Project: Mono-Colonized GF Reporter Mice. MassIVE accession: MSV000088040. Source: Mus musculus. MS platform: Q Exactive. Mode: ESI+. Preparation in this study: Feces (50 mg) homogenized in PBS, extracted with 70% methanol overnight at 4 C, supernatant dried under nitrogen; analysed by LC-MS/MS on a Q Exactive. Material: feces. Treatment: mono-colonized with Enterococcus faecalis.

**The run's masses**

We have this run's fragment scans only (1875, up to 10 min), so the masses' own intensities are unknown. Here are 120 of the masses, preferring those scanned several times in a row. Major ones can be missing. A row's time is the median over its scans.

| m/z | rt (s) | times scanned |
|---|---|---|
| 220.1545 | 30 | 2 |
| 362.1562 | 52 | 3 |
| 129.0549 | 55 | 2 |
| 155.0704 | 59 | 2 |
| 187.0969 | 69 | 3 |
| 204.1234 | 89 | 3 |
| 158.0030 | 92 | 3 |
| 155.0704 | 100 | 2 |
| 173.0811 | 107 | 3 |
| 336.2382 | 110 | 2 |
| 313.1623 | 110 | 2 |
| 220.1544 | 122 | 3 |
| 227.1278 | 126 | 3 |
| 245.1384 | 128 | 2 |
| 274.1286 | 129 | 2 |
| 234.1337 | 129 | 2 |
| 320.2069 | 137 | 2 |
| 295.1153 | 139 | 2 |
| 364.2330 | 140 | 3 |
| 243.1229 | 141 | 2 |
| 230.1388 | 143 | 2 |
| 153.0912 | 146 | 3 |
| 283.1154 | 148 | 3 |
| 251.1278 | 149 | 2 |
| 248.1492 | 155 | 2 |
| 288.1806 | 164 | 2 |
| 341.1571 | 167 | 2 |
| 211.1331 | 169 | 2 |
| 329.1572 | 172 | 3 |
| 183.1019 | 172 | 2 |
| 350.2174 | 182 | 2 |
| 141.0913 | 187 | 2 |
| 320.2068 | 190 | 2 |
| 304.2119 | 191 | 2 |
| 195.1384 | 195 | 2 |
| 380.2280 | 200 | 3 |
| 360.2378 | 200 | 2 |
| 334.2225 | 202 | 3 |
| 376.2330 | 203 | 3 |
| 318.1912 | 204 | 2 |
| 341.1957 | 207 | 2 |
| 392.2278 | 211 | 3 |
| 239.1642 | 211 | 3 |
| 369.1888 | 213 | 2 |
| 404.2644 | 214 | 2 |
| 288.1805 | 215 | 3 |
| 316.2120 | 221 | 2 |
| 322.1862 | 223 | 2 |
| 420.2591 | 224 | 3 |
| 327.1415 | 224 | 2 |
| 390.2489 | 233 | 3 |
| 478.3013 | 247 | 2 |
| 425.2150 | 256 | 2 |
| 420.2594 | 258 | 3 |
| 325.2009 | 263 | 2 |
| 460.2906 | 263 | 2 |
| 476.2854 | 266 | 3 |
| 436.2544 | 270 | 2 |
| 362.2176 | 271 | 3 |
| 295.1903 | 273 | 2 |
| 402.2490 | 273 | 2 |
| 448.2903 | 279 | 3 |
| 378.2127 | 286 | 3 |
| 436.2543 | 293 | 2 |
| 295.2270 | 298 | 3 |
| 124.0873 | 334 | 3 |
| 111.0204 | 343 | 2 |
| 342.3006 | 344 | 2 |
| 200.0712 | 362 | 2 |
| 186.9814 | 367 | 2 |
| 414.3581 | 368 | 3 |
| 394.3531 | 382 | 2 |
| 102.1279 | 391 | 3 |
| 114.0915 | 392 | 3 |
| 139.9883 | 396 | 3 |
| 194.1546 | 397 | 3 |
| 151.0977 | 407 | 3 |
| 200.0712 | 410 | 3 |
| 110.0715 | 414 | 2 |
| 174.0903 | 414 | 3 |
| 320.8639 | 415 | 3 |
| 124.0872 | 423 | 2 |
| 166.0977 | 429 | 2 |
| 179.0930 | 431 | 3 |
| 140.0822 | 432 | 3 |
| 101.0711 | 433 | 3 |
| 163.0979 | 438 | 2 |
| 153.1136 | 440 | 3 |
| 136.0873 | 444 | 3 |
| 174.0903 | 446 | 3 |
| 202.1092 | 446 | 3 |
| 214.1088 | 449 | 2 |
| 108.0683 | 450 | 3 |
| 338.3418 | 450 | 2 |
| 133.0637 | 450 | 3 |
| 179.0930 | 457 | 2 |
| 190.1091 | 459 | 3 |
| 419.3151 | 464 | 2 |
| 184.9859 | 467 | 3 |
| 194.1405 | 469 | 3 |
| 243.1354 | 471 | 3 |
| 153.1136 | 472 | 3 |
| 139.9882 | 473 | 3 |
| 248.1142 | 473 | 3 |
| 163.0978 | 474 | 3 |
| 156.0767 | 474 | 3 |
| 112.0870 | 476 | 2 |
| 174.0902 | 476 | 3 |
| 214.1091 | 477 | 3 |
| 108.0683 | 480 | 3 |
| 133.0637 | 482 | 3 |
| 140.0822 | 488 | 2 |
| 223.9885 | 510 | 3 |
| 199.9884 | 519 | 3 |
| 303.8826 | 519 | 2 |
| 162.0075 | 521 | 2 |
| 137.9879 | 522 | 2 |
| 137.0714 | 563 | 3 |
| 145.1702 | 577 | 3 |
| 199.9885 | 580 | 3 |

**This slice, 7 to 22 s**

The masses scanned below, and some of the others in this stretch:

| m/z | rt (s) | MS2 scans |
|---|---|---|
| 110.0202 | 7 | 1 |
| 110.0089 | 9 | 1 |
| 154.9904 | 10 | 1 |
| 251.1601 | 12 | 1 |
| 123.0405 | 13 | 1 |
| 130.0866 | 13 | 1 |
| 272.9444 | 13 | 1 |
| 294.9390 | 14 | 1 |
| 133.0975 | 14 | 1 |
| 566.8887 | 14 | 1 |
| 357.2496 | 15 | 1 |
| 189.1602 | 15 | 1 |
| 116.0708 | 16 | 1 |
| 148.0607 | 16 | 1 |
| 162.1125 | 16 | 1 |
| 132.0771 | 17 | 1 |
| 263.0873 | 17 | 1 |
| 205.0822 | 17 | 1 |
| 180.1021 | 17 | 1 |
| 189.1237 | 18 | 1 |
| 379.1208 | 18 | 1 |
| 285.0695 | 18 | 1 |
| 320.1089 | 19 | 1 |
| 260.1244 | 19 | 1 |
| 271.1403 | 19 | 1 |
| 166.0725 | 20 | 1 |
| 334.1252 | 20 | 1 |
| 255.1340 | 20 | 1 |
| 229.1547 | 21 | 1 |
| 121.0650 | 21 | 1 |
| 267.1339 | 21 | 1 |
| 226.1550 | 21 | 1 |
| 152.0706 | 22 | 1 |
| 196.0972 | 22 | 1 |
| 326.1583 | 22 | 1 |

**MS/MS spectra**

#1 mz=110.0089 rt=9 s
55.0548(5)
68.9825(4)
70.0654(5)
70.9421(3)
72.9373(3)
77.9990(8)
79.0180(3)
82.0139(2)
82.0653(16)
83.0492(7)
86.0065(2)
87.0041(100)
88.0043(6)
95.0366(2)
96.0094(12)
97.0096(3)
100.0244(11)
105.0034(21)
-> Probably not a sample metabolite as such: magnesium adduct ion, MgC3H4NO2+.

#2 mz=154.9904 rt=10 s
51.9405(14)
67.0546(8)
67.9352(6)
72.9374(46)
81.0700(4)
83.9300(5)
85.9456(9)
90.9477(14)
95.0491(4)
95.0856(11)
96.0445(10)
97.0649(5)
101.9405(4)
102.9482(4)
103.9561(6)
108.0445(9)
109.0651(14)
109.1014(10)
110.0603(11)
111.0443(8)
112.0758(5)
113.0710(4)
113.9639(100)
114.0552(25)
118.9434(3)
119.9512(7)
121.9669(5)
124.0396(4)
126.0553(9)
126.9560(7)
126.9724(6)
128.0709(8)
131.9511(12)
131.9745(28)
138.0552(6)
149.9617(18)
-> Probably not a sample metabolite as such: iron adduct ion, FeC4H7N2O+.

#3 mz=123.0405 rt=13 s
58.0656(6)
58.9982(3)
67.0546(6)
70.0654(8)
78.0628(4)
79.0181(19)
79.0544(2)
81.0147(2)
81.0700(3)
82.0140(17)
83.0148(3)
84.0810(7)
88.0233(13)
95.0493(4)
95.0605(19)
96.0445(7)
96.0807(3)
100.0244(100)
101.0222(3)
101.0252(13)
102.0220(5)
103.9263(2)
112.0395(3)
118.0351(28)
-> Probably not a sample metabolite as such: magnesium adduct ion, MgC4H7N2O+.

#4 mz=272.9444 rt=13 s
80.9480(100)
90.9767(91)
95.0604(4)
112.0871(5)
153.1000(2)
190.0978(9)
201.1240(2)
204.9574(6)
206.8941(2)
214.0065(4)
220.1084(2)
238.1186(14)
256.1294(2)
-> Reads as inorganic or metal-containing ion. This scan alone may not settle the call.

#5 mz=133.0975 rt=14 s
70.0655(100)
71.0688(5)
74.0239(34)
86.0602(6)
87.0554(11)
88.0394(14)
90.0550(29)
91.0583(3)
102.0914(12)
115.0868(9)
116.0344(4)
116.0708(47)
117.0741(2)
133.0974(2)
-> Likely Ornithine, NCCCC(N)C(=O)O (C5H12N2O2, [M+H]+).
Chance of each structure for C5H12N2O2 [M+H]+:
Ornithine, NCCCC(N)C(=O)O 77%
not listed 23%
Peaks:
70.0655: C4H8N+ (CH5NO2 lost)
74.0239: C2H4NO2+ (C3H9N lost)
86.0602: C4H8NO+ (CH5NO lost)
87.0554: C3H7N2O+ (C2H6O lost)
88.0394: C3H6NO2+ (C2H7N lost)
90.0550: C3H8NO2+ (C2H5N lost)
115.0868: C5H11N2O+ (H2O lost)
116.0708: C5H10NO2+ (NH3 lost)
133.0974: precursor

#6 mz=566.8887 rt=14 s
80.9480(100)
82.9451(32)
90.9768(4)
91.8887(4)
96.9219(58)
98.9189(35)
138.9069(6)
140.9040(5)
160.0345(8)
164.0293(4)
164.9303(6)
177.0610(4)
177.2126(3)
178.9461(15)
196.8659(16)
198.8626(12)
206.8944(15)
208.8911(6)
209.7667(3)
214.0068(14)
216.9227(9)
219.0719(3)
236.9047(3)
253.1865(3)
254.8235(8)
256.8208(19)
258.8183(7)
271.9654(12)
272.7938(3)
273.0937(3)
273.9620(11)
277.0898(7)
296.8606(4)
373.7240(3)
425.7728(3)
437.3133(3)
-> Reads as salt cluster ion.

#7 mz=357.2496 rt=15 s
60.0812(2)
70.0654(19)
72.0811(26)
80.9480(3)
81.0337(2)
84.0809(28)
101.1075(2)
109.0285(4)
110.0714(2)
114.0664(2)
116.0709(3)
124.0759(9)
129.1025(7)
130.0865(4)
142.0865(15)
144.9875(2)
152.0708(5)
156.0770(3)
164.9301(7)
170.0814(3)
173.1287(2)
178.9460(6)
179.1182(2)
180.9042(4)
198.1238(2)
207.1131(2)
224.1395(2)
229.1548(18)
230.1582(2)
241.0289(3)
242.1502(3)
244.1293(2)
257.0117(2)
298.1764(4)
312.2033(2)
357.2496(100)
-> Tentative composition C17H33N4O4+. This scan alone may not settle the call.
Peaks:
60.0812: C3H10N+
70.0654: C4H8N+
72.0811: C4H10N+
81.0337: C5H5O+
84.0809: C5H10N+
101.1075: C5H13N2+
109.0285: C6H5O2+
110.0714: C5H8N3+
114.0664: C4H8N3O+
116.0709: C5H10NO2+
124.0759: C7H10NO+
129.1025: C6H13N2O+
130.0865: C6H12NO2+
142.0865: C7H12NO2+
152.0708: C8H10NO2+
156.0770: C6H10N3O2+
170.0814: C8H12NO3+
173.1287: C8H17N2O2+
179.1182: C10H15N2O+
198.1238: C9H16N3O2+
224.1395: C11H18N3O2+
229.1548: C11H21N2O3+
242.1502: C11H20N3O3+
244.1293: C10H18N3O4+
298.1764: C14H24N3O4+ (C3H9N lost)
357.2496: precursor

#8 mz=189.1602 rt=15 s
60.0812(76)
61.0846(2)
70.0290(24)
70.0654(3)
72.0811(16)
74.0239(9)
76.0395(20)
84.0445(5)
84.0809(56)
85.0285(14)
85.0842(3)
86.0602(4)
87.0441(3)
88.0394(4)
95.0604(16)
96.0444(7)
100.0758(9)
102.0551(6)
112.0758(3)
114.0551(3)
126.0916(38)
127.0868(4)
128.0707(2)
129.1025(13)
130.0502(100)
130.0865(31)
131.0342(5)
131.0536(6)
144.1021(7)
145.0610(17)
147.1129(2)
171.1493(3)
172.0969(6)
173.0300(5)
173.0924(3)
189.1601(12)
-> Ion formula C9H21N2O2+; adduct and structure open.
Peaks:
60.0812: C3H10N+
70.0290: C3H4NO+
72.0811: C4H10N+
74.0239: C2H4NO2+
76.0395: C2H6NO2+
84.0445: C4H6NO+
84.0809: C5H10N+
85.0285: C4H5O2+
95.0604: C5H7N2+
96.0444: C5H6NO+
100.0758: C5H10NO+ (C4H11NO lost)
102.0551: C4H8NO2+ (C5H13N lost)
126.0916: C7H12NO+
129.1025: C6H13N2O+ (C3H8O lost)
130.0865: C6H12NO2+ (C3H9N lost)
144.1021: C7H14NO2+ (C2H7N lost)
189.1601: precursor

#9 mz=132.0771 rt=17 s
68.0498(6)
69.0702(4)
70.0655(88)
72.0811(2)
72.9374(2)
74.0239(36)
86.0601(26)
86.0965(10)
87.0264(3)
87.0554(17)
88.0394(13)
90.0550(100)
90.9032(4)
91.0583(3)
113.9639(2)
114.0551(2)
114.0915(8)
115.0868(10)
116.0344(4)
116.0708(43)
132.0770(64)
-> Likely Creatine, CN(CC(=O)O)C(=N)N (C4H9N3O2, [M+H]+). Likely class: Carboxylic acids and derivatives.
Chance of each structure for C4H9N3O2 [M+H]+:
Creatine, CN(CC(=O)O)C(=N)N 84%
not listed 16%
Peaks:
74.0239: C2H4NO2+ (C2H6N2 lost)
87.0554: C3H7N2O+ (CH3NO lost)
88.0394: C3H6NO2+ (CH4N2 lost)
90.0550: C3H8NO2+ (CH2N2 lost)
132.0770: precursor

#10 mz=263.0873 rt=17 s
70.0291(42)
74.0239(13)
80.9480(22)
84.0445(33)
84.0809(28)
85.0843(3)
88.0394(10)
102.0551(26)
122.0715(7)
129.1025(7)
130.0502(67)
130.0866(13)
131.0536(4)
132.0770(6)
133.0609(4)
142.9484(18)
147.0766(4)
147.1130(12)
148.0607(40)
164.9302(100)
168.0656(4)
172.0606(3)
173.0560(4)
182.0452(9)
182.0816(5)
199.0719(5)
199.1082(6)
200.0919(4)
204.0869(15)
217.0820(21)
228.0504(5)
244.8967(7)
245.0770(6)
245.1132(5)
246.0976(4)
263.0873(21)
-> C9H15N2O7+; most likely C9H14N2O7 as [M+H]+. No structure assigned.
Chance of each structure for C9H14N2O7 [M+H]+:
beta-Asp-Glu, NC(CC(=O)NC(CCC(=O)O)C(=O)O)C(=O)O 20%
Asp-Glu, NC(CC(=O)O)C(=O)NC(CCC(=O)O)C(=O)O 11%
Glutamylaspartate, NC(CCC(=O)NC(CC(=O)O)C(=O)O)C(=O)O 4%
not listed 65%
Peaks:
70.0291: C3H4NO+
74.0239: C2H4NO2+
84.0445: C4H6NO+
84.0809: C5H10N+
88.0394: C3H6NO2+
102.0551: C4H8NO2+
129.1025: C6H13N2O+
130.0502: C5H8NO3+
130.0866: C6H12NO2+
133.0609: C4H9N2O3+
147.0766: C5H11N2O3+
147.1130: C6H15N2O2+
148.0607: C5H10NO4+
168.0656: C8H10NO3+ (CH5NO4 lost)
182.0452: C8H8NO4+
199.0719: C8H11N2O4+ (CH2O2 + H2O lost)
204.0869: C8H14NO5+ (CHNO2 lost)
217.0820: C8H13N2O5+ (CH2O2 lost)
228.0504: C9H10NO6+ (H2O + NH3 lost)
245.0770: C9H13N2O6+ (H2O lost)
263.0873: precursor

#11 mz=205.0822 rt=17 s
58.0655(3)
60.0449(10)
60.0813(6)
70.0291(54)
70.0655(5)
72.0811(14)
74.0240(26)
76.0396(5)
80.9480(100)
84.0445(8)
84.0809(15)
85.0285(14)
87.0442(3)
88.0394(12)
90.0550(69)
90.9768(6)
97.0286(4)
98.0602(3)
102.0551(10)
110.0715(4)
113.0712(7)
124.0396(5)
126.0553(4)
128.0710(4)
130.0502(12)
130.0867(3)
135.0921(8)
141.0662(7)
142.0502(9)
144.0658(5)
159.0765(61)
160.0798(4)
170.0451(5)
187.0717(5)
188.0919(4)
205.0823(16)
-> C7H13N2O5+; most likely C7H12N2O5 as [M+H]+. No structure assigned.
Chance of each structure for C7H12N2O5 [M+H]+:
aspartylalanine, CC(NC(=O)C(N)CC(=O)O)C(=O)O 17%
beta-aspartyl-alanine, CC(NC(=O)CC(N)C(=O)O)C(=O)O 14%
not listed 69%
Peaks:
60.0449: C2H6NO+
60.0813: C3H10N+
70.0291: C3H4NO+
70.0655: C4H8N+
72.0811: C4H10N+
74.0240: C2H4NO2+
76.0396: C2H6NO2+
84.0445: C4H6NO+
84.0809: C5H10N+
85.0285: C4H5O2+
88.0394: C3H6NO2+
90.0550: C3H8NO2+
97.0286: C5H5O2+
102.0551: C4H8NO2+
113.0712: C5H9N2O+ (C2H4O4 lost)
124.0396: C6H6NO2+
126.0553: C6H8NO2+ (CH5NO3 lost)
128.0710: C6H10NO2+ (CH3NO3 lost)
130.0502: C5H8NO3+ (C2H5NO2 lost)
141.0662: C6H9N2O2+ (CH2O2 + H2O lost)
142.0502: C6H8NO3+ (CH5NO2 lost)
144.0658: C6H10NO3+ (CH3NO2 lost)
159.0765: C6H11N2O3+ (CH2O2 lost)
170.0451: C7H8NO4+ (H2O + NH3 lost)
187.0717: C7H11N2O4+ (H2O lost)
205.0823: precursor

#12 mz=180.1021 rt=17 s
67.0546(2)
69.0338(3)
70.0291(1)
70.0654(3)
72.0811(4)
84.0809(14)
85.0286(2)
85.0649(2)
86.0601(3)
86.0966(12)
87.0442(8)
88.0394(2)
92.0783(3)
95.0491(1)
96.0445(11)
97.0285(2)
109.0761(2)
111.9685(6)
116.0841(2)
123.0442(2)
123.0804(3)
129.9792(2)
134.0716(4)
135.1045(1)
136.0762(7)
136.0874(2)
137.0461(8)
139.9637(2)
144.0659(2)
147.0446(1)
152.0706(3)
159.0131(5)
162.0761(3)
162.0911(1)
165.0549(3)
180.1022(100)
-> C10H14NO2+; most likely C10H13NO2 as [M+H]+. No structure assigned.
Peaks:
67.0546: C5H7+
69.0338: C4H5O+
70.0291: C3H4NO+
70.0654: C4H8N+
72.0811: C4H10N+
84.0809: C5H10N+ (C5H4O2 lost)
85.0286: C4H5O2+ (C6H9N lost)
85.0649: C5H9O+ (C5H5NO lost)
86.0601: C4H8NO+ (C6H6O lost)
87.0442: C4H7O2+ (C6H7N lost)
88.0394: C3H6NO2+ (C7H8 lost)
95.0491: C6H7O+ (C4H7NO lost)
96.0445: C5H6NO+ (C5H8O lost)
97.0285: C5H5O2+ (C5H9N lost)
123.0442: C7H7O2+ (C3H7N lost)
135.1045: C9H13N+•
136.0762: C8H10NO+ (C2H4O lost)
152.0706: C8H10NO2+ (C2H4 lost)
162.0911: C10H12NO+ (H2O lost)
180.1022: precursor

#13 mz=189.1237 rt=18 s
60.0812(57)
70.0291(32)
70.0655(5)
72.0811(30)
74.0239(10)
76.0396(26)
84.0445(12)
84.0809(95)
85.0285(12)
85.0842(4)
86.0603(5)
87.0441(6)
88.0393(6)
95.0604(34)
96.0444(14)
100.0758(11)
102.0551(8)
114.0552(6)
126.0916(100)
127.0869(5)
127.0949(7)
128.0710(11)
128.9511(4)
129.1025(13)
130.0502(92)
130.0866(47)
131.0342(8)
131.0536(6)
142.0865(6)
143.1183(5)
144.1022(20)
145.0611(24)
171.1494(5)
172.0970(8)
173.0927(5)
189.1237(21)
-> C8H17N2O3+; most likely C8H16N2O3 as [M+H]+. No structure assigned. Likely class: Carboxylic acids and derivatives.
Chance of each structure for C8H16N2O3 [M+H]+:
N-alpha-acetyllysine, CC(=O)NC(CCCCN)C(=O)O 9%
CC(C)NC(=O)CCC(N)C(=O)O 3%
not listed 88%
Peaks:
60.0812: C3H10N+
70.0291: C3H4NO+
70.0655: C4H8N+
72.0811: C4H10N+
74.0239: C2H4NO2+
76.0396: C2H6NO2+
84.0445: C4H6NO+
84.0809: C5H10N+
85.0285: C4H5O2+
86.0603: C4H8NO+
87.0441: C4H7O2+
88.0393: C3H6NO2+
95.0604: C5H7N2+
96.0444: C5H6NO+
100.0758: C5H10NO+ (C3H7NO2 lost)
102.0551: C4H8NO2+ (C4H9NO lost)
114.0552: C5H8NO2+ (C3H9NO lost)
126.0916: C7H12NO+ (CH5NO2 lost)
127.0869: C6H11N2O+ (C2H6O2 lost)
128.0710: C6H10NO2+ (C2H7NO lost)
129.1025: C6H13N2O+ (C2H4O2 lost)
130.0502: C5H8NO3+ (C3H9N lost)
130.0866: C6H12NO2+ (C2H5NO lost)
142.0865: C7H12NO2+ (CH5NO lost)
143.1183: C7H15N2O+ (CH2O2 lost)
144.1022: C7H14NO2+ (CH3NO lost)
145.0611: C5H9N2O3+ (C3H8 lost)
172.0970: C8H14NO3+ (NH3 lost)
173.0927: C7H13N2O3+ (CH4 lost)
189.1237: precursor

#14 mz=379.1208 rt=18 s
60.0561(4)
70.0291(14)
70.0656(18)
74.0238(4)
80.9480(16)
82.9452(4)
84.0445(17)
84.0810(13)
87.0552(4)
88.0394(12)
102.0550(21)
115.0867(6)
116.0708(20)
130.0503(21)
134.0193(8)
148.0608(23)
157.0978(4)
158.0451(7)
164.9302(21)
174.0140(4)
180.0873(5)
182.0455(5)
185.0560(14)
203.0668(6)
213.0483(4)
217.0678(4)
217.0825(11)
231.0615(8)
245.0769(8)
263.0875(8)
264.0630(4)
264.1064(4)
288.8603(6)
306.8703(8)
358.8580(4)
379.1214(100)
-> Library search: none. Formula: undetermined. Losses from the precursor: C6H10O5 to 217.0678. Low-mass fragments fit 130.0503 C5H8NO3+, 116.0708 C5H10NO2+, 115.0867 C5H11N2O+, 102.0550 C4H8NO2+, 88.0394 C3H6NO2+, 87.0552 C3H7N2O+, 84.0810 C5H10N+, 84.0445 C4H6NO+, 74.0238 C2H4NO2+, 70.0656 C4H8N+, 70.0291 C3H4NO+. Commonly read as 84.0810 (lysine or pipecolate immonium), 84.0445 (glutamate or glutamine fragment), 70.0656 (proline immonium), though other structures fit.

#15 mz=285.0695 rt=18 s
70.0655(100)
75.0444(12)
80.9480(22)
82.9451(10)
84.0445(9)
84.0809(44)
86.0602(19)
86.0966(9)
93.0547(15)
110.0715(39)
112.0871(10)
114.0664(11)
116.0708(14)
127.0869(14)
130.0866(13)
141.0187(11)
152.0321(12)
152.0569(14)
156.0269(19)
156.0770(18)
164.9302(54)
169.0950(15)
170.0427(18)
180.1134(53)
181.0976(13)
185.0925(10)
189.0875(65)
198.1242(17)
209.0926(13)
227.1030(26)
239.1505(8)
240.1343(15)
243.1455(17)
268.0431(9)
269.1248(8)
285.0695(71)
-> Elutes with scan 10, and together they fit one molecule, C9H14N2O7, as [M+H]+ there and [M+Na]+ here. [M+Na]+ of C9H14N2O7; a weak lead is Asp-Glu, NC(CC(=O)O)C(=O)NC(CCC(=O)O)C(=O)O or something close to it.
Peaks:
70.0655: C4H8N+
75.0444: C3H7O2+
84.0445: C4H6NO+
84.0809: C5H10N+
86.0602: C4H8NO+
86.0966: C5H12N+
93.0547: C3H9O3+
116.0708: C5H10NO2+
127.0869: C6H11N2O+
130.0866: C6H12NO2+
141.0187: C6H5O4+
152.0321: C5H7NNaO3+
156.0269: C4H7NNaO4+
169.0950: C6H14N2NaO2+
170.0427: C5H9NNaO4+
189.0875: C7H13N2O4+ (C2HNaO3 lost)
268.0431: C9H11NNaO7+ (NH3 lost)
285.0695: precursor

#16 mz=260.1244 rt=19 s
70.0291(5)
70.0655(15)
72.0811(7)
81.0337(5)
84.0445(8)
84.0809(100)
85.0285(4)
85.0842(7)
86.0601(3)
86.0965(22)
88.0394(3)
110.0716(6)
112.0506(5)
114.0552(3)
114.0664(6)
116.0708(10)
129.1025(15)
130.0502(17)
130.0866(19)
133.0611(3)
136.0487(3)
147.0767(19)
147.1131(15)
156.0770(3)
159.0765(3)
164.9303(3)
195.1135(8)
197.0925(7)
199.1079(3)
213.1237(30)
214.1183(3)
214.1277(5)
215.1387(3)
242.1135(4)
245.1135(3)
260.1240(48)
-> C10H18N3O5+; most likely C10H17N3O5 as [M+H]+. No structure assigned. Likely class: Carboxylic acids and derivatives. This scan alone may not settle the call.
Peaks:
70.0291: C3H4NO+
70.0655: C4H8N+
72.0811: C4H10N+
81.0337: C5H5O+
84.0445: C4H6NO+
84.0809: C5H10N+
85.0285: C4H5O2+
86.0965: C5H12N+
110.0716: C5H8N3+
112.0506: C4H6N3O+
114.0664: C4H8N3O+
116.0708: C5H10NO2+
129.1025: C6H13N2O+
130.0502: C5H8NO3+
130.0866: C6H12NO2+
147.0767: C5H11N2O3+
147.1131: C6H15N2O2+
197.0925: C9H13N2O3+ (CH5NO2 lost)
242.1135: C10H16N3O4+ (H2O lost)
260.1240: precursor

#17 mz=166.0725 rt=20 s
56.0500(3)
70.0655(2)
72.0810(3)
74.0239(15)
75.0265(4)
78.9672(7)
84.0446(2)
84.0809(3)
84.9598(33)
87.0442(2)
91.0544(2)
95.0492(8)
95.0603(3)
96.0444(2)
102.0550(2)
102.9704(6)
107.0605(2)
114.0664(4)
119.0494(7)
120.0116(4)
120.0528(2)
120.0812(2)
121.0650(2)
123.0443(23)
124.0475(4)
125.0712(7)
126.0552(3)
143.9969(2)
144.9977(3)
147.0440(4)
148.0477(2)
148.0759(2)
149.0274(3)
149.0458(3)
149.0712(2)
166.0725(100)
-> Tentative composition C6H8N5O+. The call may need more than this one scan.

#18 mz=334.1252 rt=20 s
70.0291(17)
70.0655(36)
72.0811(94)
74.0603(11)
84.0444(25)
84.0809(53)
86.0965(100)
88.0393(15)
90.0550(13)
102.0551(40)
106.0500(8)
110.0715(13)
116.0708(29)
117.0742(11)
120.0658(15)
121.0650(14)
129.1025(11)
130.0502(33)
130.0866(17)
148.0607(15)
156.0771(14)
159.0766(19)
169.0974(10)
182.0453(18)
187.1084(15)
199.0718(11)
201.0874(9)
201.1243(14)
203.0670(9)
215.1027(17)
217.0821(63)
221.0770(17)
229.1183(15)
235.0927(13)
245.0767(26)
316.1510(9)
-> [M+H]+ of C12H19N3O8; a weak lead is Asp-Ala-Glu, CC(NC(=O)C(N)CC(=O)O)C(=O)NC(CCC(=O)O)C(=O)O or something close to it.
Peaks:
70.0291: C3H4NO+
70.0655: C4H8N+
72.0811: C4H10N+
74.0603: C3H8NO+
84.0444: C4H6NO+
84.0809: C5H10N+
86.0965: C5H12N+
88.0393: C3H6NO2+
90.0550: C3H8NO2+
102.0551: C4H8NO2+
106.0500: C3H8NO3+
110.0715: C5H8N3+
116.0708: C5H10NO2+
120.0658: C4H10NO3+
121.0650: C8H9O+
129.1025: C6H13N2O+
130.0502: C5H8NO3+
130.0866: C6H12NO2+
148.0607: C5H10NO4+
156.0771: C6H10N3O2+
159.0766: C6H11N2O3+
169.0974: C8H13N2O2+
182.0453: C8H8NO4+
187.1084: C8H15N2O3+
199.0718: C8H11N2O4+
201.0874: C8H13N2O4+
201.1243: C9H17N2O3+
203.0670: C7H11N2O5+
215.1027: C9H15N2O4+
217.0821: C8H13N2O5+
221.0770: C7H13N2O6+
229.1183: C10H17N2O4+
235.0927: C8H15N2O6+ (C4H5NO2 lost)
245.0767: C9H13N2O6+ (C3H7NO2 lost)

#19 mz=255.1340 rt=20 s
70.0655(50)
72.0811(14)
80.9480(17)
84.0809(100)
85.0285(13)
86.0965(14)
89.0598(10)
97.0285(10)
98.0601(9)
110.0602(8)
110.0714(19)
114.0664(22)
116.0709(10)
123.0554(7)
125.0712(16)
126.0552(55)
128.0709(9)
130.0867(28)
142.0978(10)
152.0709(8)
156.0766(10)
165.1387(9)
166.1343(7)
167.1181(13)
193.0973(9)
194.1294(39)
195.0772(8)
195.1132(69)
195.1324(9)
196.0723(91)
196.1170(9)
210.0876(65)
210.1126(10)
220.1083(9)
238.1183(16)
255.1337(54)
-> C12H19N2O4+; most likely C12H18N2O4 as [M+H]+. No structure assigned. Likely class: Carboxylic acids and derivatives. This scan alone may not settle the call.
Peaks:
70.0655: C4H8N+
72.0811: C4H10N+
84.0809: C5H10N+
85.0285: C4H5O2+
86.0965: C5H12N+
89.0598: C4H9O2+
97.0285: C5H5O2+
98.0601: C5H8NO+
110.0602: C6H8NO+
116.0709: C5H10NO2+
123.0554: C6H7N2O+
125.0712: C6H9N2O+
126.0552: C6H8NO2+
128.0709: C6H10NO2+
130.0867: C6H12NO2+
152.0709: C8H10NO2+
165.1387: C10H17N2+ (C2H2O4 lost)
167.1181: C9H15N2O+ (C3H4O3 lost)
193.0973: C10H13N2O2+ (C2H6O2 lost)
195.0772: C9H11N2O3+ (C3H8O lost)
195.1132: C10H15N2O2+ (C2H4O2 lost)
196.0723: C10H12O4+•
210.1126: C11H16NO3+ (CH3NO lost)
255.1337: precursor

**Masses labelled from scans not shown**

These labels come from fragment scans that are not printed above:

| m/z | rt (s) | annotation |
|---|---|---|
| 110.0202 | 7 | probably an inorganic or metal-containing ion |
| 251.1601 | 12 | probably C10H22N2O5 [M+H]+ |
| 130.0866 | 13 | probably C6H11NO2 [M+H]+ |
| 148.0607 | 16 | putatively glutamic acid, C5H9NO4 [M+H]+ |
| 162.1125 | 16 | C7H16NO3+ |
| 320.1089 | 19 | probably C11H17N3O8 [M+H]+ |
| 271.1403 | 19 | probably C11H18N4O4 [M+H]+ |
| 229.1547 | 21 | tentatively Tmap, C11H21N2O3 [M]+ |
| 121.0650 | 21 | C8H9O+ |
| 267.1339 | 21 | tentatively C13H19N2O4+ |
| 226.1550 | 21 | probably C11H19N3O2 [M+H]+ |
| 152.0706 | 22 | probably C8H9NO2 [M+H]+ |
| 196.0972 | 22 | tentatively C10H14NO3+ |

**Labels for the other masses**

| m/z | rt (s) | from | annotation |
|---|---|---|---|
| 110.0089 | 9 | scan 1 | probably a magnesium adduct ion |
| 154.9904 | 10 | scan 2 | probably an iron adduct ion |
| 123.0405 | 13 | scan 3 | probably a magnesium adduct ion |
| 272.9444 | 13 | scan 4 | probably an inorganic or metal-containing ion |
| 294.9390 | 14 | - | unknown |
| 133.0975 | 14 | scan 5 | likely Ornithine, C5H12N2O2 [M+H]+ |
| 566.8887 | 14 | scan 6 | probably a salt cluster ion |
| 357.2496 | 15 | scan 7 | tentatively C17H33N4O4+ |
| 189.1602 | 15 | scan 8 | C9H21N2O2+ |
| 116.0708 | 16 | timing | probably [M+H-NH3]+ of the molecule that gives 133.0975 (likely Ornithine) |
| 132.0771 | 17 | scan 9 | likely Creatine, C4H9N3O2 [M+H]+ |
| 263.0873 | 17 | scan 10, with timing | probably [M+H]+ of the molecule that gives 285.0695 (tentatively Asp-Glu or an isomer) |
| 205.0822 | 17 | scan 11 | probably C7H12N2O5 [M+H]+ |
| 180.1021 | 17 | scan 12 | probably C10H13NO2 [M+H]+ |
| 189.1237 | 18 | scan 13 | probably C8H16N2O3 [M+H]+ |
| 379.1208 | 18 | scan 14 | unknown |
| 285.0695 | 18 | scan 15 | tentatively Asp-Glu or an isomer, C9H14N2O7 [M+Na]+ |
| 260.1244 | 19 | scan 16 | probably C10H17N3O5 [M+H]+ |
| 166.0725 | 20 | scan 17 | tentatively C6H8N5O+ |
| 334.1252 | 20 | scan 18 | tentatively Asp-Ala-Glu or an isomer, C12H19N3O8 [M+H]+ |
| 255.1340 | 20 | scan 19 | probably C12H18N2O4 [M+H]+ |
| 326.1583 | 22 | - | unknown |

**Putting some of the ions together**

- At 14 s, 2 masses probably come from one molecule, likely Ornithine (C5H12N2O2): 133.0975 [M+H]+ and 116.0708 [M+H-NH3]+.
- At 18 s, 2 masses probably come from one molecule, tentatively Asp-Glu or an isomer (C9H14N2O7): 285.0695 [M+Na]+ and 263.0873 [M+H]+.